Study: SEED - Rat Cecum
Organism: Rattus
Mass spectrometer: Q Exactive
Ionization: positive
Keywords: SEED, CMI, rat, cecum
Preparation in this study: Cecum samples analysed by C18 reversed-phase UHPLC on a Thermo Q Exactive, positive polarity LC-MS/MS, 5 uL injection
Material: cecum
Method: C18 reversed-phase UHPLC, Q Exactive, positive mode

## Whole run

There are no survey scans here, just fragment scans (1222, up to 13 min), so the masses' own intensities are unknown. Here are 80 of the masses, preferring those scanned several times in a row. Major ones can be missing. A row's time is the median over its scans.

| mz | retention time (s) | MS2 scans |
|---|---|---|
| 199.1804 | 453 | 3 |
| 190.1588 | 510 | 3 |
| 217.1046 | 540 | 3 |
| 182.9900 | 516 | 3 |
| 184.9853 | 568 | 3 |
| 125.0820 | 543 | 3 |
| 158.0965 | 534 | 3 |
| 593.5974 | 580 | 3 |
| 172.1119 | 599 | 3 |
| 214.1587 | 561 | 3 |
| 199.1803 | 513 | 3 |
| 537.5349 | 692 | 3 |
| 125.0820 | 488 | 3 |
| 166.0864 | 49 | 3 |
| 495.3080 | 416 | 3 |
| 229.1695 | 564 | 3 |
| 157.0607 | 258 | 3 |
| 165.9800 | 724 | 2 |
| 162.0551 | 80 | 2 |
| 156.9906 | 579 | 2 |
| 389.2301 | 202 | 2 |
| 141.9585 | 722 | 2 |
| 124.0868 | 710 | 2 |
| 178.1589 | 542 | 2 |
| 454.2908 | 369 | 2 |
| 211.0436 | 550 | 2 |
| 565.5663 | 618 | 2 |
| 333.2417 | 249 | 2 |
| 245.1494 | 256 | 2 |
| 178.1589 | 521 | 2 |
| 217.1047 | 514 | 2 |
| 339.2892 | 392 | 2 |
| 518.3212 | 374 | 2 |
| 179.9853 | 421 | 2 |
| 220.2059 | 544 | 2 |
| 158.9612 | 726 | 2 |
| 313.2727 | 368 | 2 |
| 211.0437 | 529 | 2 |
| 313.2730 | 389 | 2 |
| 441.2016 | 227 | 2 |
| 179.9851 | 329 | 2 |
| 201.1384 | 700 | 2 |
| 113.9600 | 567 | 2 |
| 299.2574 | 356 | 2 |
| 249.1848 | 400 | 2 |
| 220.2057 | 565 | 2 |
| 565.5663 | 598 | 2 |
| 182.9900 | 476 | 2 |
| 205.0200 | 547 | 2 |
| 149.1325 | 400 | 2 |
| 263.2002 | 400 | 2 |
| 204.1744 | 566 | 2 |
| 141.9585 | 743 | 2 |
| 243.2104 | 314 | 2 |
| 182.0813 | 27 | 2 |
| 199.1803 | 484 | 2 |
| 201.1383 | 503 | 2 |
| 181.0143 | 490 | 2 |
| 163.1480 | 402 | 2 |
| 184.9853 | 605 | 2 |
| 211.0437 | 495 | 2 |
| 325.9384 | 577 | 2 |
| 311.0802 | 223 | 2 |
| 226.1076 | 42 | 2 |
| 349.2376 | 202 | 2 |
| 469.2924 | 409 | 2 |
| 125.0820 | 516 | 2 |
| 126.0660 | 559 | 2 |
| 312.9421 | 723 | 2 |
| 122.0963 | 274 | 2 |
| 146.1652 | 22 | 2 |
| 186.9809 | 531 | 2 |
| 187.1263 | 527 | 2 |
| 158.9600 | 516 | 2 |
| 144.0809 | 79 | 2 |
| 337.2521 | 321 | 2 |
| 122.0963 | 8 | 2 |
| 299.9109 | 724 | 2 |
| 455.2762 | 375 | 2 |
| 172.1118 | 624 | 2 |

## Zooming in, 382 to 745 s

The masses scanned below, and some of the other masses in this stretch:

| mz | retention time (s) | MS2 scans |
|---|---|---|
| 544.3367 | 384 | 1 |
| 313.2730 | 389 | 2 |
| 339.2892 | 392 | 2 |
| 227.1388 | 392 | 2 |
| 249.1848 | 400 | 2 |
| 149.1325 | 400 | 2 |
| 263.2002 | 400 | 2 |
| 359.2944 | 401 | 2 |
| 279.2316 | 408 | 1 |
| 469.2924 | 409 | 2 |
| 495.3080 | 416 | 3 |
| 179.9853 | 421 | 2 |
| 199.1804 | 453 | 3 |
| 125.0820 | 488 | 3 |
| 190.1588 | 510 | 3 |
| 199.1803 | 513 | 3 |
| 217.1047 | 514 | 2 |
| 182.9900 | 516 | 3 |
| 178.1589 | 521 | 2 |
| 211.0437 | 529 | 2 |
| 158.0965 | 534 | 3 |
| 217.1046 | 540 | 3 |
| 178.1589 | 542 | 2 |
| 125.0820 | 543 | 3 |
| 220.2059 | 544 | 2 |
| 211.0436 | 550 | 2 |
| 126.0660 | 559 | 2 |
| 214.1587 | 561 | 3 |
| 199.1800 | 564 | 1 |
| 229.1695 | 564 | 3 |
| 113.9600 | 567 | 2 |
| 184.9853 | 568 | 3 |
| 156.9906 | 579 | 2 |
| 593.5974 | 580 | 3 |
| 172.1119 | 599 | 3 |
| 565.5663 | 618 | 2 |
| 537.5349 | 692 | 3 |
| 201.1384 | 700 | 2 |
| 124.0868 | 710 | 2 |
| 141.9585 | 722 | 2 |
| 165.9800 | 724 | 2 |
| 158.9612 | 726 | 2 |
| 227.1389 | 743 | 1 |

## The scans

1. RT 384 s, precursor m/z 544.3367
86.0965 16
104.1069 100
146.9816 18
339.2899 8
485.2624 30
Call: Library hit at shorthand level: LPC 18:1 | C26H52NO7P | [M+Na]+. Compound class: lysophosphatidylcholine.
Assigned peaks:
- m/z 485.2624 C23H43NaO7P+
- m/z 339.2899 C21H39O3+
- m/z 146.9816 C2H5NaO4P+
- m/z 104.1069 C5H14NO+
- m/z 86.0965 C5H12N+

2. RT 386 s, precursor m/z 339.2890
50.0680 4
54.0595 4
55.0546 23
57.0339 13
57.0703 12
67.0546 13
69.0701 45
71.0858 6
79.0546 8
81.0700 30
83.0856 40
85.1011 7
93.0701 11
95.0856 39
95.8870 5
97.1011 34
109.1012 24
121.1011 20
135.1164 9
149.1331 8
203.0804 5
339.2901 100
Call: C21H39O3+; most likely C21H40O4 as [M+H-H2O]+. No structure assigned. (p = 0.97). Likely class: Glycerolipids.
Assigned peaks:
- m/z 339.2901 precursor
- m/z 149.1331 C11H17+
- m/z 135.1164 C10H15+
- m/z 121.1011 C9H13+
- m/z 109.1012 C8H13+
- m/z 97.1011 C7H13+
- m/z 95.0856 C7H11+
- m/z 93.0701 C7H9+
- m/z 85.1011 C6H13+
- m/z 83.0856 C6H11+
- m/z 81.0700 C6H9+
- m/z 79.0546 C6H7+
- m/z 71.0858 C5H11+
- m/z 69.0701 C5H9+
- m/z 67.0546 C5H7+
- m/z 57.0703 C4H9+
- m/z 57.0339 C3H5O+
- m/z 55.0546 C4H7+

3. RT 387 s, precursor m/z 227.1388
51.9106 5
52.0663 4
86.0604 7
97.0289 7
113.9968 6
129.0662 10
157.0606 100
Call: C11H19N2O3+; most likely C11H18N2O3 as [M+H]+. No structure assigned. (p = 0.98). Likely class: Azolidines.
Assigned peaks:
- m/z 157.0606 C6H9N2O3+
- m/z 129.0662 C5H9N2O2+
- m/z 97.0289 C5H5O2+
- m/z 86.0604 C4H8NO+

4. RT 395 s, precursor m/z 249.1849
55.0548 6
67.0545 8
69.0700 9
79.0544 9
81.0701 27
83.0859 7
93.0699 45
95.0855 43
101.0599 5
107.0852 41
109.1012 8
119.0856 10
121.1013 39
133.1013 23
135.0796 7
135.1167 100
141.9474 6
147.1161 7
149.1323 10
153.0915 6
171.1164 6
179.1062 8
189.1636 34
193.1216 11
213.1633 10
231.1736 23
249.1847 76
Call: Composition C16H25O2+; not identified further. (p = 1.00).
Assigned peaks:
- m/z 249.1847 precursor
- m/z 231.1736 C16H23O+
- m/z 213.1633 C16H21+
- m/z 193.1216 C12H17O2+
- m/z 189.1636 C14H21+
- m/z 179.1062 C11H15O2+
- m/z 171.1164 C13H15+
- m/z 153.0915 C9H13O2+
- m/z 149.1323 C11H17+
- m/z 147.1161 C11H15+
- m/z 135.1167 C10H15+
- m/z 135.0796 C9H11O+
- m/z 133.1013 C10H13+
- m/z 121.1013 C9H13+
- m/z 119.0856 C9H11+
- m/z 109.1012 C8H13+
- m/z 107.0852 C8H11+
- m/z 101.0599 C5H9O2+
- m/z 95.0855 C7H11+
- m/z 93.0699 C7H9+
- m/z 83.0859 C6H11+
- m/z 81.0701 C6H9+
- m/z 79.0544 C6H7+
- m/z 69.0700 C5H9+
- m/z 67.0545 C5H7+
- m/z 55.0548 C4H7+

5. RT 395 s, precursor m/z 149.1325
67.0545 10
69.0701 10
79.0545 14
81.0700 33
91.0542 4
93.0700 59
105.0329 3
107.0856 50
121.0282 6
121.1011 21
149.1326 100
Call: Composition C11H17+; not identified further. (p = 1.00).
Assigned peaks:
- m/z 149.1326 precursor
- m/z 121.1011 C9H13+
- m/z 107.0856 C8H11+
- m/z 93.0700 C7H9+
- m/z 91.0542 C7H7+
- m/z 81.0700 C6H9+
- m/z 79.0545 C6H7+
- m/z 69.0701 C5H9+
- m/z 67.0545 C5H7+

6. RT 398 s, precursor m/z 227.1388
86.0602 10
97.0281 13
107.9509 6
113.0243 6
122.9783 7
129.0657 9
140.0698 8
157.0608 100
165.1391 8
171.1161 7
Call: C11H19N2O3+; most likely C11H18N2O3 as [M+H]+. No structure assigned. (p = 0.95).
Assigned peaks:
- m/z 165.1391 C10H17N2+
- m/z 157.0608 C6H9N2O3+
- m/z 140.0698 C7H10NO2+
- m/z 129.0657 C5H9N2O2+
- m/z 97.0281 C5H5O2+
- m/z 86.0602 C4H8NO+
Possible structures for C11H18N2O3 [M+H]+ (probability):
- pentobarbital, CCCC(C)C1(CC)C(=O)NC(=O)NC1=O (0.27)
- 5-ethyl-5-pentan-3-yl-1,3-diazinane-2,4,6-trione, CCC(CC)C1(CC)C(=O)NC(=O)NC1=O (0.10)
- Amobarbital, CCC1(CCC(C)C)C(=O)N=C(O)NC1=O (0.05)
- other (0.58)

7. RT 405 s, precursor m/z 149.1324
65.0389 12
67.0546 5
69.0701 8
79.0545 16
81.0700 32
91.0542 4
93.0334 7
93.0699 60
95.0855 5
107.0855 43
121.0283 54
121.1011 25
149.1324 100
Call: Composition C11H17+; not identified further. (p = 1.00).
Assigned peaks:
- m/z 149.1324 precursor
- m/z 121.1011 C9H13+
- m/z 107.0855 C8H11+
- m/z 95.0855 C7H11+
- m/z 93.0699 C7H9+
- m/z 91.0542 C7H7+
- m/z 81.0700 C6H9+
- m/z 79.0545 C6H7+
- m/z 69.0701 C5H9+
- m/z 67.0546 C5H7+
- m/z 65.0389 C5H5+

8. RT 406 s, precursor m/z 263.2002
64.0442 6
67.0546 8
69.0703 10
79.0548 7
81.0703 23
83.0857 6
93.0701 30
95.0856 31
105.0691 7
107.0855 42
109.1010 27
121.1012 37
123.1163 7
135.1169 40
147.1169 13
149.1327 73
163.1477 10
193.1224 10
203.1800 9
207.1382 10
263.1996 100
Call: Composition C17H27O2+; not identified further. (p = 1.00). Likely class: Prenol lipids.
Assigned peaks:
- m/z 263.1996 precursor
- m/z 207.1382 C13H19O2+
- m/z 203.1800 C15H23+
- m/z 193.1224 C12H17O2+
- m/z 163.1477 C12H19+
- m/z 149.1327 C11H17+
- m/z 147.1169 C11H15+
- m/z 135.1169 C10H15+
- m/z 123.1163 C9H15+
- m/z 121.1012 C9H13+
- m/z 109.1010 C8H13+
- m/z 107.0855 C8H11+
- m/z 105.0691 C8H9+
- m/z 95.0856 C7H11+
- m/z 93.0701 C7H9+
- m/z 83.0857 C6H11+
- m/z 81.0703 C6H9+
- m/z 79.0548 C6H7+
- m/z 69.0703 C5H9+
- m/z 67.0546 C5H7+

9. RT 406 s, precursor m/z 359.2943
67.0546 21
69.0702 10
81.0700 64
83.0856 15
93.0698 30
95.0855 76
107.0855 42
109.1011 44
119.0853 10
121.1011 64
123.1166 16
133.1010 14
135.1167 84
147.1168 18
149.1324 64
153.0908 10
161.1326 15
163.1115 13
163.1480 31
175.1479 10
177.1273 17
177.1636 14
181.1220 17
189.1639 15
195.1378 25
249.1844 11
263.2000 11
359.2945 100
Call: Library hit: Lithocholic acid; C24H40O3; [M+H-H2O]+; CC(CCC(=O)O)C1CCC2C3CCC4CC(O)CCC4(C)C3CCC12C. (Lipids and lipid-like molecules > Steroids and steroid derivatives).
Assigned peaks:
- m/z 359.2945 precursor
- m/z 263.2000 C17H27O2+
- m/z 249.1844 C16H25O2+
- m/z 195.1378 C12H19O2+
- m/z 189.1639 C14H21+
- m/z 181.1220 C11H17O2+
- m/z 177.1636 C13H21+
- m/z 177.1273 C12H17O+
- m/z 175.1479 C13H19+
- m/z 163.1480 C12H19+
- m/z 163.1115 C11H15O+
- m/z 161.1326 C12H17+
- m/z 153.0908 C9H13O2+
- m/z 149.1324 C11H17+
- m/z 147.1168 C11H15+
- m/z 135.1167 C10H15+
- m/z 133.1010 C10H13+
- m/z 123.1166 C9H15+
- m/z 121.1011 C9H13+
- m/z 119.0853 C9H11+
- m/z 109.1011 C8H13+
- m/z 107.0855 C8H11+
- m/z 95.0855 C7H11+
- m/z 93.0698 C7H9+
- m/z 83.0856 C6H11+
- m/z 81.0700 C6H9+
- m/z 69.0702 C5H9+
- m/z 67.0546 C5H7+

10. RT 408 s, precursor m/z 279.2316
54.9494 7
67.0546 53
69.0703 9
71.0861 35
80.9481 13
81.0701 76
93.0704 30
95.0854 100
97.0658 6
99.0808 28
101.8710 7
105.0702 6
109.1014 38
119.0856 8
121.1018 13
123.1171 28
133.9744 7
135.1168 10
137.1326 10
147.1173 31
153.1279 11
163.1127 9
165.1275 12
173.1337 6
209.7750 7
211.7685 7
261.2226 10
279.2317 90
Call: Composition C18H31O2+; not identified further. (p = 1.00). Likely class: Fatty Acyls. May be an in-source fragment.
Assigned peaks:
- m/z 279.2317 precursor
- m/z 165.1275 C11H17O+
- m/z 153.1279 C10H17O+
- m/z 147.1173 C11H15+
- m/z 137.1326 C10H17+
- m/z 135.1168 C10H15+
- m/z 123.1171 C9H15+
- m/z 121.1018 C9H13+
- m/z 119.0856 C9H11+
- m/z 109.1014 C8H13+
- m/z 105.0702 C8H9+
- m/z 99.0808 C6H11O+
- m/z 95.0854 C7H11+
- m/z 93.0704 C7H9+
- m/z 81.0701 C6H9+
- m/z 71.0861 C5H11+
- m/z 69.0703 C5H9+
- m/z 67.0546 C5H7+

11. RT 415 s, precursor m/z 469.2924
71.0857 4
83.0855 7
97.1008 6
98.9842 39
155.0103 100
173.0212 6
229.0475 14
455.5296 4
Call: Lipid LPG O-16:1 (C22H45O8P, [M+H]+); chains and positions are not fixed. (p = 0.91).
Assigned peaks:
- m/z 229.0475 C6H14O7P+
- m/z 173.0212 C3H10O6P+
- m/z 155.0103 C3H8O5P+
- m/z 98.9842 H4O4P+
- m/z 97.1008 C7H13+
- m/z 83.0855 C6H11+
- m/z 71.0857 C5H11+

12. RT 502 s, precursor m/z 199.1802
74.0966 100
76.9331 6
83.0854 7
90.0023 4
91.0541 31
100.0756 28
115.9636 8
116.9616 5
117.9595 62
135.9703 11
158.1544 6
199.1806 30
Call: C11H23N2O+; most likely C11H22N2O as [M+H]+. No structure assigned. (p = 0.95). Likely class: Organic carbonic acids and derivatives.
Assigned peaks:
- m/z 199.1806 precursor
- m/z 158.1544 C9H20NO+
- m/z 100.0756 C5H10NO+
- m/z 91.0541 C7H7+
- m/z 83.0854 C6H11+
- m/z 74.0966 C4H12N+
Possible structures for C11H22N2O [M+H]+ (probability):
- 3-cyclohexyl-1,1-diethylurea, CCN(CC)C(=O)NC1CCCCC1 (0.38)
- other (0.62)

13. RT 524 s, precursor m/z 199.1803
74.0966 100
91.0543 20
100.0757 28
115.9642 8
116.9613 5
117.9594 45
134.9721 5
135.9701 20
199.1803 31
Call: C11H23N2O+; most likely C11H22N2O as [M+H]+. No structure assigned. (p = 0.94). Likely class: Organic carbonic acids and derivatives.
Assigned peaks:
- m/z 199.1803 precursor
- m/z 100.0757 C5H10NO+
- m/z 91.0543 C7H7+
- m/z 74.0966 C4H12N+
Possible structures for C11H22N2O [M+H]+ (probability):
- 3-cyclohexyl-1,1-diethylurea, CCN(CC)C(=O)NC1CCCCC1 (0.38)
- other (0.62)

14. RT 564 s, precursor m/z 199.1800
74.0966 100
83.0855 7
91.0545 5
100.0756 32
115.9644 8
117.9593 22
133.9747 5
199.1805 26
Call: C11H23N2O+; most likely C11H22N2O as [M+H]+. No structure assigned. (p = 0.94). Likely class: Organic carbonic acids and derivatives.
Assigned peaks:
- m/z 199.1805 precursor
- m/z 100.0756 C5H10NO+
- m/z 91.0545 C7H7+
- m/z 83.0855 C6H11+
- m/z 74.0966 C4H12N+
Possible structures for C11H22N2O [M+H]+ (probability):
- 3-cyclohexyl-1,1-diethylurea, CCN(CC)C(=O)NC1CCCCC1 (0.19)
- other (0.81)

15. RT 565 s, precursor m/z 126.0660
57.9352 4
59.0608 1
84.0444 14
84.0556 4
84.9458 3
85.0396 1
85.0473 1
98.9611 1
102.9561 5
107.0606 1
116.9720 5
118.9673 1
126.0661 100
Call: C5H8N3O+; most likely C5H7N3O as [M+H]+. No structure assigned. (p = 0.98).
Assigned peaks:
- m/z 126.0661 precursor
- m/z 85.0396 C3H5N2O+
- m/z 84.0556 C3H6N3+
- m/z 84.0444 C4H6NO+
- m/z 59.0608 C2H7N2+
Possible structures for C5H7N3O [M+H]+ (probability):
- 2-amino-4-hydroxy-6-methylpyrimidine, Cc1cc(O)nc(N)n1 (0.48)
- other (0.52)

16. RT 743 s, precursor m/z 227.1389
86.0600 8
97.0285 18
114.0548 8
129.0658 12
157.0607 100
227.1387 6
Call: C11H19N2O3+; most likely C11H18N2O3 as [M+H]+. No structure assigned. (p = 0.98). Likely class: Azolidines.
Assigned peaks:
- m/z 227.1387 precursor
- m/z 157.0607 C6H9N2O3+
- m/z 129.0658 C5H9N2O2+
- m/z 114.0548 C5H8NO2+
- m/z 97.0285 C5H5O2+
- m/z 86.0600 C4H8NO+

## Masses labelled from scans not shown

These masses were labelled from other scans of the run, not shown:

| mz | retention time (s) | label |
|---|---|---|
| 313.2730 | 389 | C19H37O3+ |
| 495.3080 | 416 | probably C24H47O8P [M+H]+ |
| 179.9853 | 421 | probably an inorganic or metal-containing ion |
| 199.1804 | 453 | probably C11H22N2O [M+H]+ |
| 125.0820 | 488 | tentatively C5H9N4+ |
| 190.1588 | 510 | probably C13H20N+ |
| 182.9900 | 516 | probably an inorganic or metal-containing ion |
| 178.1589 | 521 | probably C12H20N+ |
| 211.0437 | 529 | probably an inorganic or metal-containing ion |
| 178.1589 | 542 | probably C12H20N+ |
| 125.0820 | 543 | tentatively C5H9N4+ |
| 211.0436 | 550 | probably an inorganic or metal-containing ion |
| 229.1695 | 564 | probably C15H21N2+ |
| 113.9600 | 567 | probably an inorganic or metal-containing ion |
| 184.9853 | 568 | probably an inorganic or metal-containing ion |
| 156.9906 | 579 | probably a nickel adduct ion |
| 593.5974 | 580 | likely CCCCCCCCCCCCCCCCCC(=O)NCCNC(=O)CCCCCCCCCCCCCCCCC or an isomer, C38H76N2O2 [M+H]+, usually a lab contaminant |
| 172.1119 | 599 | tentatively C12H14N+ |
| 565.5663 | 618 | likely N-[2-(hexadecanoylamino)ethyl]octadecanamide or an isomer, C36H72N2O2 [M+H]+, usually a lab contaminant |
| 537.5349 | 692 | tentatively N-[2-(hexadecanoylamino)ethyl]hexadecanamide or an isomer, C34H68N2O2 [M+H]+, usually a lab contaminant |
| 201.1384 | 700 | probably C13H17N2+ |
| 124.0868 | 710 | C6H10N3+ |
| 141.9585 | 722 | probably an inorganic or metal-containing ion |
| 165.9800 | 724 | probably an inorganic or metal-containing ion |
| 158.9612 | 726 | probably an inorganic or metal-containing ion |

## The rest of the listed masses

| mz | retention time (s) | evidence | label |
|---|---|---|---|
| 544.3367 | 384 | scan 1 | putatively LPC 18:1, C26H52NO7P [M+Na]+ |
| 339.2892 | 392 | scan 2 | probably C21H40O4 [M+H-H2O]+ |
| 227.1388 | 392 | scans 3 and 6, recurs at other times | probably C11H18N2O3 [M+H]+ (perhaps background, or a peak's tail) |
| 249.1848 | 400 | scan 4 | C16H25O2+ |
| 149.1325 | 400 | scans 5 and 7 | C11H17+ |
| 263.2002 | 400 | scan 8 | C17H27O2+ |
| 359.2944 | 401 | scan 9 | putatively Lithocholic acid, C24H40O3 [M+H-H2O]+ |
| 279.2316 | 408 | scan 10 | C18H31O2+ |
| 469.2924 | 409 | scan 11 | LPG O-16:1, C22H45O8P [M+H]+ |
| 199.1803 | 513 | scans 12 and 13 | probably C11H22N2O [M+H]+ |
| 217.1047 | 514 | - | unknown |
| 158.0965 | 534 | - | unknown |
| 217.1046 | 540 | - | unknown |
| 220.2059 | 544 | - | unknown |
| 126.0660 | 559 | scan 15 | probably C5H7N3O [M+H]+ |
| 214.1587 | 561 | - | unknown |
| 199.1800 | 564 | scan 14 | probably C11H22N2O [M+H]+ |
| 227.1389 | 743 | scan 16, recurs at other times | probably C11H18N2O3 [M+H]+ (perhaps background, or a peak's tail) |